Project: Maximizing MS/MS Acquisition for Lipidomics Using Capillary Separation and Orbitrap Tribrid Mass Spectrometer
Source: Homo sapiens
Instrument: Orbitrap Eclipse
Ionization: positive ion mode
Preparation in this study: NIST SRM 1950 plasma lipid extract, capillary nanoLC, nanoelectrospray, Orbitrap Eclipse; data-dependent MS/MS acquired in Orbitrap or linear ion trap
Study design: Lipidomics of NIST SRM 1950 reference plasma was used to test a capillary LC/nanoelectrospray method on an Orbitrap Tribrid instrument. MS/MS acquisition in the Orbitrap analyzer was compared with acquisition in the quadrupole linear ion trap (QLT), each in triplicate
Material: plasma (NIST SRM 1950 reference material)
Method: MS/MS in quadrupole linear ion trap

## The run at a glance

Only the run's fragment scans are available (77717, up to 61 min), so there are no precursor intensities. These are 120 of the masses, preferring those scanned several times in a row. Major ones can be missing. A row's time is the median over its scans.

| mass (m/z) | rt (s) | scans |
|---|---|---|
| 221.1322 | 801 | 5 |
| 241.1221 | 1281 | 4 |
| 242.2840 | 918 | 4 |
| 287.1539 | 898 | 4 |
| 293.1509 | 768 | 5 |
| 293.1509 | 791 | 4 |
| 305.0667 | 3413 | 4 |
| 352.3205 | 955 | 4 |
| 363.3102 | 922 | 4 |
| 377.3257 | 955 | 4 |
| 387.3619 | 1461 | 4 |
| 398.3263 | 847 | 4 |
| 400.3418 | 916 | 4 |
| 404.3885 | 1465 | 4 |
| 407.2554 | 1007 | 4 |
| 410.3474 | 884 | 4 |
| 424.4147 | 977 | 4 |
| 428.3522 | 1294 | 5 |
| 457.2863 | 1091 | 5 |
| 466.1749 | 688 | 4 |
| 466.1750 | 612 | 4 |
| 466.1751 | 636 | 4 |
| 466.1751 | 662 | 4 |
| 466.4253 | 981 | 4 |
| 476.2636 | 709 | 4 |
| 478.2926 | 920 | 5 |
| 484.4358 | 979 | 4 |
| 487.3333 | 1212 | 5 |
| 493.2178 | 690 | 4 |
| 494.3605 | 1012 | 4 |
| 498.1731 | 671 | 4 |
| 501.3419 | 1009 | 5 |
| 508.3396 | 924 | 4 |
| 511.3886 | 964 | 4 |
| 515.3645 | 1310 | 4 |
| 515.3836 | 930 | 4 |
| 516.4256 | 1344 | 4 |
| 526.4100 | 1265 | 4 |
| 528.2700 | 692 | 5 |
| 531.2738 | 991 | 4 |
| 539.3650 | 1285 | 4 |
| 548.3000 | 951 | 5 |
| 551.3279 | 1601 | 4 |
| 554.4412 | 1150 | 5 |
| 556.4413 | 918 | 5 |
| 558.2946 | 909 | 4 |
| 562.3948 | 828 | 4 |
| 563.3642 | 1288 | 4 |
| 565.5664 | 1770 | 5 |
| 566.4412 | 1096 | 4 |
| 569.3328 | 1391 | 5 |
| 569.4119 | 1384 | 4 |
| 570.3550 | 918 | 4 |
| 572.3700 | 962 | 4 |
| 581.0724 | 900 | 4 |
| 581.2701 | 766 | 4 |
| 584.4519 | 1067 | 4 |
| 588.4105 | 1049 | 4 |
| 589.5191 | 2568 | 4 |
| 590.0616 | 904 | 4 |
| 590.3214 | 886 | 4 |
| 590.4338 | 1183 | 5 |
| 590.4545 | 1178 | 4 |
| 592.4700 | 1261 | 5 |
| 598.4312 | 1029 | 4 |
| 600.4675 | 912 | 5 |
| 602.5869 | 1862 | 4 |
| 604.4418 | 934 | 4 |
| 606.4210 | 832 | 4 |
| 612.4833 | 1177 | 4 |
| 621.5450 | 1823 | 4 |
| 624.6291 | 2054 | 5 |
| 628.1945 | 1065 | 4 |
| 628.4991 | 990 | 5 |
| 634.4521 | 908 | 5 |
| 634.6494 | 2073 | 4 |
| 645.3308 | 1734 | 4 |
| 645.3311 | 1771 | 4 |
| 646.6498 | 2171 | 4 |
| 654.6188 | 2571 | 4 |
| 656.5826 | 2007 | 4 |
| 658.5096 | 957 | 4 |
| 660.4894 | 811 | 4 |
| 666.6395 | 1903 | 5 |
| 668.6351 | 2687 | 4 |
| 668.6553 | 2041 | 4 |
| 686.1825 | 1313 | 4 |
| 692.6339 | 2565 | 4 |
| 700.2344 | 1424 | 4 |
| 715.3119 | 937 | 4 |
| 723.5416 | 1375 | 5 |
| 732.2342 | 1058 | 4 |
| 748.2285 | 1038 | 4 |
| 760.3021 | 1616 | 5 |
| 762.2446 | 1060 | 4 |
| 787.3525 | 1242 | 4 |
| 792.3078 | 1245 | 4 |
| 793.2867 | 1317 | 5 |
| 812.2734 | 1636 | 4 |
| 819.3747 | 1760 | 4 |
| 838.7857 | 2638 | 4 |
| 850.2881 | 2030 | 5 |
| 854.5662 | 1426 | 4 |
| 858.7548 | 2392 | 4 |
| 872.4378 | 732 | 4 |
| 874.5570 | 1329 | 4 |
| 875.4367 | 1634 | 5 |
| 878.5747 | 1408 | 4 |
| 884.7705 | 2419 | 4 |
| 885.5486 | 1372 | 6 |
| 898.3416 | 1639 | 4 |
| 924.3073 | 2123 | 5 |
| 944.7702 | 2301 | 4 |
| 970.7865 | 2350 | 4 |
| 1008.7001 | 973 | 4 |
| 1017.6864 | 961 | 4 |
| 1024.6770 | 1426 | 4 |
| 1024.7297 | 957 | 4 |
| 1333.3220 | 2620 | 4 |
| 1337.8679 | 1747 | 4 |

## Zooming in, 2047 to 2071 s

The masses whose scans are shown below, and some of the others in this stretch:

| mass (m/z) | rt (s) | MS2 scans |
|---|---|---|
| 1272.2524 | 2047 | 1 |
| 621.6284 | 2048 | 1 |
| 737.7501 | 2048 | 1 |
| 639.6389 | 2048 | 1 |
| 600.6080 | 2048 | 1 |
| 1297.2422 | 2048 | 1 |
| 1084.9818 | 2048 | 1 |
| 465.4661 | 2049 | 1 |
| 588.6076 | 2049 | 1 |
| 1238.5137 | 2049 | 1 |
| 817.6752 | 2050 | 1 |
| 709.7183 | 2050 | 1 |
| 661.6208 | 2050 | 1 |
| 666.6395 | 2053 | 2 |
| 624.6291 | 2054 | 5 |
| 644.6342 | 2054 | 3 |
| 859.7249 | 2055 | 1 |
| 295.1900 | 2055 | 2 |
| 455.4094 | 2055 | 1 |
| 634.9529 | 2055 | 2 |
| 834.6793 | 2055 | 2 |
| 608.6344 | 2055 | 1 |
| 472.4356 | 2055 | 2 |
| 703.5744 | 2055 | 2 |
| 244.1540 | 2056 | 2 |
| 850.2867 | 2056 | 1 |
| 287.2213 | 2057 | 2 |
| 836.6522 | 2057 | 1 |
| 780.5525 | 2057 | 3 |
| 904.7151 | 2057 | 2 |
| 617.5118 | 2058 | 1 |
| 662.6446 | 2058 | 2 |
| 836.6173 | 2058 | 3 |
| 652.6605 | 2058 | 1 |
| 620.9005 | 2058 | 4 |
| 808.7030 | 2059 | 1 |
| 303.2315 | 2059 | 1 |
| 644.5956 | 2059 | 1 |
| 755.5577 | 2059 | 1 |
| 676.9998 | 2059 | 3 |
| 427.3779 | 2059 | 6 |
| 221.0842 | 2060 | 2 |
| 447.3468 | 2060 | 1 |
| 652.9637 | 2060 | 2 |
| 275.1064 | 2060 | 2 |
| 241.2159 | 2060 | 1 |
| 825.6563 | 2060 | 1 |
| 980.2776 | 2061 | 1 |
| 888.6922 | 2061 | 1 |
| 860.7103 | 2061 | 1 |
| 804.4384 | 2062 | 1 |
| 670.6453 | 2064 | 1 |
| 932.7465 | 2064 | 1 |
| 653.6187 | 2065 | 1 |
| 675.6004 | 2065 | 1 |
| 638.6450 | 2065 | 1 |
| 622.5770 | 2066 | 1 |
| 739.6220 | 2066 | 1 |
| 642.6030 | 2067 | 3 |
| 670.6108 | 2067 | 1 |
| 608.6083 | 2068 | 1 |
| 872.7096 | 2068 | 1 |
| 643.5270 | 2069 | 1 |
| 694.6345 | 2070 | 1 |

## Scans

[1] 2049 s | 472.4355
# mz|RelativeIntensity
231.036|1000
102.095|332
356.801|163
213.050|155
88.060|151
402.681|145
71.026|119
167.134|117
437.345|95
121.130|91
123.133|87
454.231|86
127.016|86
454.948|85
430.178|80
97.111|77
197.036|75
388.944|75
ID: Best ion formula, uncertain: C28H58NO4+. Some main peaks are unassigned, so the spectrum may be mixed.

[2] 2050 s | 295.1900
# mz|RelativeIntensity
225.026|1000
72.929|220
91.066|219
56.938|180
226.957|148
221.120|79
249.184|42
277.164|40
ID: Best ion formula, uncertain: C17H27O4+. This ion alone may not settle the call. Some main peaks are unassigned, so the spectrum may be mixed.

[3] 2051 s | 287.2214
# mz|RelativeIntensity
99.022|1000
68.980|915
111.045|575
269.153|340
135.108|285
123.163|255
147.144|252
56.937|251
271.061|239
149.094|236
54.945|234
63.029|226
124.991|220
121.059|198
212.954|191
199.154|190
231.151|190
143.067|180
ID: Best ion formula, uncertain: C16H31O4+. Some main peaks are unassigned, so the spectrum may be mixed.

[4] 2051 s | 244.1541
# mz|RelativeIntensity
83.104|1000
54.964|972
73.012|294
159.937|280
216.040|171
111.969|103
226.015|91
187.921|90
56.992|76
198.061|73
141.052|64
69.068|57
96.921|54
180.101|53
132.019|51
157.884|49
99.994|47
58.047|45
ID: Best ion formula, uncertain: C12H22NO4+. This scan alone may not settle the call. Some main peaks are unassigned, so the spectrum may be mixed.

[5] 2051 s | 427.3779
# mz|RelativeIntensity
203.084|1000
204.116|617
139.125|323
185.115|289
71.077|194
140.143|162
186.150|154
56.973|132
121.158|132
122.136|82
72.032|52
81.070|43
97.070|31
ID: Best ion formula, uncertain: C26H51O4+.

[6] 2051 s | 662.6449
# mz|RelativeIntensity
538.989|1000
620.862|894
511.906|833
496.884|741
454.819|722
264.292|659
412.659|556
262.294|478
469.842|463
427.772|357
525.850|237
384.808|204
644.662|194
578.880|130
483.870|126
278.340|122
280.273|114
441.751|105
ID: Likely inorganic or metal-containing ion. Confidence 0.65.

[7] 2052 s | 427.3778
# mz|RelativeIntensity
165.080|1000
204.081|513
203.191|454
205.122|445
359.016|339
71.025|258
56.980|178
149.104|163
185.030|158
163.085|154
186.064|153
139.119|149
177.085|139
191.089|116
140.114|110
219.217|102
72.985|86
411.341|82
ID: Composition C26H51O4+; not identified further. This scan alone may not settle the call. Some main peaks are unassigned, so the spectrum may be mixed.

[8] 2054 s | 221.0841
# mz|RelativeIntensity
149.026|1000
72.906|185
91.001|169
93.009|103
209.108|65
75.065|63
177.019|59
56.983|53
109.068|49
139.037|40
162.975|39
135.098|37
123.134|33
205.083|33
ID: Best ion formula, uncertain: C9H17O4S+. Confidence 0.57.
Peak formulas, by exact mass:
149.026 C5H9O3S+

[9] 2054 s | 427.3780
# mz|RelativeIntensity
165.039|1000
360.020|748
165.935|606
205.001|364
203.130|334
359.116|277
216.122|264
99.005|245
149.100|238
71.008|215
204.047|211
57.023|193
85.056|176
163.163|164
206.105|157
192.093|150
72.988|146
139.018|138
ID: Composition C26H51O4+; not identified further. This scan alone may not settle the call. Some main peaks are unassigned, so the spectrum may be mixed.

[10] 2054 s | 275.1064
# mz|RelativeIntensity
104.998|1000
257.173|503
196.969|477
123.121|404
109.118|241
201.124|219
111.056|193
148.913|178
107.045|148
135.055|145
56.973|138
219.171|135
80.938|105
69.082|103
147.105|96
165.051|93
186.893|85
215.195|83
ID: No annotation.

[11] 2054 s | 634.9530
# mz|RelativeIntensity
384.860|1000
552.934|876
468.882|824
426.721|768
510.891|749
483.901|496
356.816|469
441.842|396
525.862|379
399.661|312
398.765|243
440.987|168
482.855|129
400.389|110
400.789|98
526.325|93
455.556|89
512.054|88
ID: Likely inorganic or metal-containing ion. Confidence 0.65.

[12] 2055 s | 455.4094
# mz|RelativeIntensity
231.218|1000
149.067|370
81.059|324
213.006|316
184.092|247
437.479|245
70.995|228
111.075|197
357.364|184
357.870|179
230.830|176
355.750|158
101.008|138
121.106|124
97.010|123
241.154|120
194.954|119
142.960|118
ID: Best ion formula, uncertain: C28H55O4+. This scan alone may not settle the call. Some main peaks are unassigned, so the spectrum may be mixed.

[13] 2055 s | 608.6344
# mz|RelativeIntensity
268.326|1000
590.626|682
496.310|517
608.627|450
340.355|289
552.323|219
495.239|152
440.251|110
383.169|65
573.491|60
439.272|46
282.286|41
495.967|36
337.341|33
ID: Best ion formula, uncertain: C40H82NO2+. Some main peaks are unassigned, so the spectrum may be mixed.

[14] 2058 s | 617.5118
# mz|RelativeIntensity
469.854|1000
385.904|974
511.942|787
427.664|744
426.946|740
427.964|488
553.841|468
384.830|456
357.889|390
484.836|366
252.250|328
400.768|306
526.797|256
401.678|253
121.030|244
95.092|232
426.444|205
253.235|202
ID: Likely inorganic or metal-containing ion. Confidence 0.65.

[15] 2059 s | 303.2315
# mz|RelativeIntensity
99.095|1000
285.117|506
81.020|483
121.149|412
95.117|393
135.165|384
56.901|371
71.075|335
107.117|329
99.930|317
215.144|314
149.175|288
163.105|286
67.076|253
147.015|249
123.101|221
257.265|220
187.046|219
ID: Best ion formula, uncertain: C20H31O2+. This scan alone may not settle the call. Some main peaks are unassigned, so the spectrum may be mixed.

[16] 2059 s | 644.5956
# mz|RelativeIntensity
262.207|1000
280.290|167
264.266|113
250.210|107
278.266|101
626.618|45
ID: Best ion formula, uncertain: C40H79NNaO3+. This ion alone may not settle the call. Some main peaks are unassigned, so the spectrum may be mixed.

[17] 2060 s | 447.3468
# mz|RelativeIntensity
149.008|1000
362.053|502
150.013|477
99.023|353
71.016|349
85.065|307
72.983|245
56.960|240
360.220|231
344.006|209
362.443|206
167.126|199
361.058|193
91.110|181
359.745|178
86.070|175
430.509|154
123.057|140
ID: Best ion formula, uncertain: C28H47O4+. Some main peaks are unassigned, so the spectrum may be mixed.

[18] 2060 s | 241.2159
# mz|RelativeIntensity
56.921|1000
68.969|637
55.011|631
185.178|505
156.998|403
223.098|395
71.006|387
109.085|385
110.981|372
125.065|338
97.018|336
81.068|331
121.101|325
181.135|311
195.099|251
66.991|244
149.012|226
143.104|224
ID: Not annotated.

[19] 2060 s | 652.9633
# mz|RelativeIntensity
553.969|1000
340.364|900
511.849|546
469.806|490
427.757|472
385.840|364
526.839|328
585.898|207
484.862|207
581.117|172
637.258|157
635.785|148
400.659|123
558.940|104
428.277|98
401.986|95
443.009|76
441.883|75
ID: Likely inorganic or metal-containing ion. Confidence 0.65.

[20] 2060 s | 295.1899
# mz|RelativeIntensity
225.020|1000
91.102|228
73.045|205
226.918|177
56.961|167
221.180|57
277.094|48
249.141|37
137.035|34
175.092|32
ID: Likely siloxane background ion. This scan alone may not settle the call. Confidence 0.93.

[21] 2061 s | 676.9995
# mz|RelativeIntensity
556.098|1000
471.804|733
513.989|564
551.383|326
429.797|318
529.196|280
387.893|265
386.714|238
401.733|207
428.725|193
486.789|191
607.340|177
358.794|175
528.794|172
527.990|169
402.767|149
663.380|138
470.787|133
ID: Likely inorganic or metal-containing ion. This scan alone may not settle the call. Confidence 0.78.

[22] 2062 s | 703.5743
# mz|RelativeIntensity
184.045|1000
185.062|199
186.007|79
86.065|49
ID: Composition C39H80N2O6P+; not identified further. This scan alone may not settle the call.

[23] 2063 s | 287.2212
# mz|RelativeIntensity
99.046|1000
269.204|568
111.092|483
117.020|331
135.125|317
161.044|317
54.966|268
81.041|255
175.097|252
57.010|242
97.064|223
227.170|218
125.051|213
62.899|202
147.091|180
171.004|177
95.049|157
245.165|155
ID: Unknown.

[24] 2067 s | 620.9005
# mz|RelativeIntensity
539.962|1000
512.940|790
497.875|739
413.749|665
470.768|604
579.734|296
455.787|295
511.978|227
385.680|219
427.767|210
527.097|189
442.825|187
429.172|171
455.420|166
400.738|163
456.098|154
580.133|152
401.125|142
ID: Likely inorganic or metal-containing ion. Confidence 0.65.

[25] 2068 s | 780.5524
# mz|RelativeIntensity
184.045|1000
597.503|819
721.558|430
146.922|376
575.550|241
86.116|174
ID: Best ion formula, uncertain: C44H79NO8P+.

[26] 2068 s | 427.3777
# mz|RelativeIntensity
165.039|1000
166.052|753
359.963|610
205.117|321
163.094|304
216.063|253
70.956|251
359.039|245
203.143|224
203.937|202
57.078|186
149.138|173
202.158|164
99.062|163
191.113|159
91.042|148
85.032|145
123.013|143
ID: Best ion formula, uncertain: C26H51O4+. This scan alone may not settle the call. Some main peaks are unassigned, so the spectrum may be mixed.

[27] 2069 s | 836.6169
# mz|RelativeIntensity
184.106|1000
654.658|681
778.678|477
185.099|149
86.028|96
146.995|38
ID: Best ion formula, uncertain: C48H87NO8P+. Some main peaks are unassigned, so the spectrum may be mixed.

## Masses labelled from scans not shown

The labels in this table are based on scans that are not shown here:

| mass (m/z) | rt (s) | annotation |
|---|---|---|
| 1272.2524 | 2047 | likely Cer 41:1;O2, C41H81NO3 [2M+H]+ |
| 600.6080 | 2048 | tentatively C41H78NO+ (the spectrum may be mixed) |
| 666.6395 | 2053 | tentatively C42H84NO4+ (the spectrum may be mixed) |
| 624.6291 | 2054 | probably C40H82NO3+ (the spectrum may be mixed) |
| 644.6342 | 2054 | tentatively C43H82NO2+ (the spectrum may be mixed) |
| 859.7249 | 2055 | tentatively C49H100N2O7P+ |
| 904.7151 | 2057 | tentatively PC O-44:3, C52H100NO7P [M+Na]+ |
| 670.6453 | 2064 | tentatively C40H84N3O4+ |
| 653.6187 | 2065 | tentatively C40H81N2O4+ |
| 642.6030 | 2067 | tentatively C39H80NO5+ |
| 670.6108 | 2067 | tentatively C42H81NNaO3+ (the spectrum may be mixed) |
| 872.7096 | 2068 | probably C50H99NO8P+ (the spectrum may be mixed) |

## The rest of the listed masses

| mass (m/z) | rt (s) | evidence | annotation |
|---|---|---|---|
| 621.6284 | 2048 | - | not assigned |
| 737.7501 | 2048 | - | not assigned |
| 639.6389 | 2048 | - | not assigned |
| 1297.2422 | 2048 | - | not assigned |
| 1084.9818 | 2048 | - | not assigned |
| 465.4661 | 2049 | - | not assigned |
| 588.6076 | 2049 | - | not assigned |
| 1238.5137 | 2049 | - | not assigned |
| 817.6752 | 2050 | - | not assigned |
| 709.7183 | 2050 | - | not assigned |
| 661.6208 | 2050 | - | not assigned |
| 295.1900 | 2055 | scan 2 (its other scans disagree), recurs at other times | tentatively C17H27O4+ (the spectrum may be mixed) (perhaps background, or a peak's tail) |
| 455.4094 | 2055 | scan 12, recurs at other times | tentatively C28H55O4+ (the spectrum may be mixed) (perhaps background, or a peak's tail) |
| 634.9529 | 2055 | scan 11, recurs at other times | probably an inorganic or metal-containing ion (perhaps background, or a peak's tail) |
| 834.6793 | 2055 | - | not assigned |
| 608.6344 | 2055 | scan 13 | tentatively C40H82NO2+ (the spectrum may be mixed) |
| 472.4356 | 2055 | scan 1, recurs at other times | tentatively C28H58NO4+ (the spectrum may be mixed) (perhaps background, or a peak's tail) |
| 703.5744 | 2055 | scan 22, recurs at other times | probably C39H80N2O6P+ (perhaps background, or a peak's tail) |
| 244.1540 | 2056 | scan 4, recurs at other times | tentatively C12H22NO4+ (the spectrum may be mixed) (perhaps background, or a peak's tail) |
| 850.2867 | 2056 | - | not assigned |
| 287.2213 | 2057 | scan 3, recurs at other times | tentatively C16H31O4+ (the spectrum may be mixed) (perhaps background, or a peak's tail) |
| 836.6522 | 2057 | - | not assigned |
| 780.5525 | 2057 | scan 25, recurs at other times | tentatively C44H79NO8P+ (perhaps background, or a peak's tail) |
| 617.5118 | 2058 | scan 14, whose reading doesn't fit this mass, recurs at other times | not assigned (perhaps background, or a peak's tail) |
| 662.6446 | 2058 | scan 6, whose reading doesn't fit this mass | not assigned |
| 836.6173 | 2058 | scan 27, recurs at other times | tentatively C48H87NO8P+ (the spectrum may be mixed) (perhaps background, or a peak's tail) |
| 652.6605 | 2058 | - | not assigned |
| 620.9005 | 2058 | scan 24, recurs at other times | probably an inorganic or metal-containing ion (perhaps background, or a peak's tail) |
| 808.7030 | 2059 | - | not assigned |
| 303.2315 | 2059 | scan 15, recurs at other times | tentatively C20H31O2+ (the spectrum may be mixed) (perhaps background, or a peak's tail) |
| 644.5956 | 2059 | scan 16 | tentatively C40H79NNaO3+ (the spectrum may be mixed) |
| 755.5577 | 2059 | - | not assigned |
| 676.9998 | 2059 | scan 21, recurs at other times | probably an inorganic or metal-containing ion (perhaps background, or a peak's tail) |
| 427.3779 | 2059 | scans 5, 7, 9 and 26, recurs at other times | tentatively C26H51O4+ (perhaps background, or a peak's tail) |
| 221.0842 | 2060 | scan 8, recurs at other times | tentatively C9H17O4S+ (perhaps background, or a peak's tail) |
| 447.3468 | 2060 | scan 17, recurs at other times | tentatively C28H47O4+ (the spectrum may be mixed) (perhaps background, or a peak's tail) |
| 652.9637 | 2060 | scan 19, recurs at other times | probably an inorganic or metal-containing ion (perhaps background, or a peak's tail) |
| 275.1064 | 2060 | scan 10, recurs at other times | not assigned (perhaps background, or a peak's tail) |
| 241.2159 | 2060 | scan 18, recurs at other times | not assigned (perhaps background, or a peak's tail) |
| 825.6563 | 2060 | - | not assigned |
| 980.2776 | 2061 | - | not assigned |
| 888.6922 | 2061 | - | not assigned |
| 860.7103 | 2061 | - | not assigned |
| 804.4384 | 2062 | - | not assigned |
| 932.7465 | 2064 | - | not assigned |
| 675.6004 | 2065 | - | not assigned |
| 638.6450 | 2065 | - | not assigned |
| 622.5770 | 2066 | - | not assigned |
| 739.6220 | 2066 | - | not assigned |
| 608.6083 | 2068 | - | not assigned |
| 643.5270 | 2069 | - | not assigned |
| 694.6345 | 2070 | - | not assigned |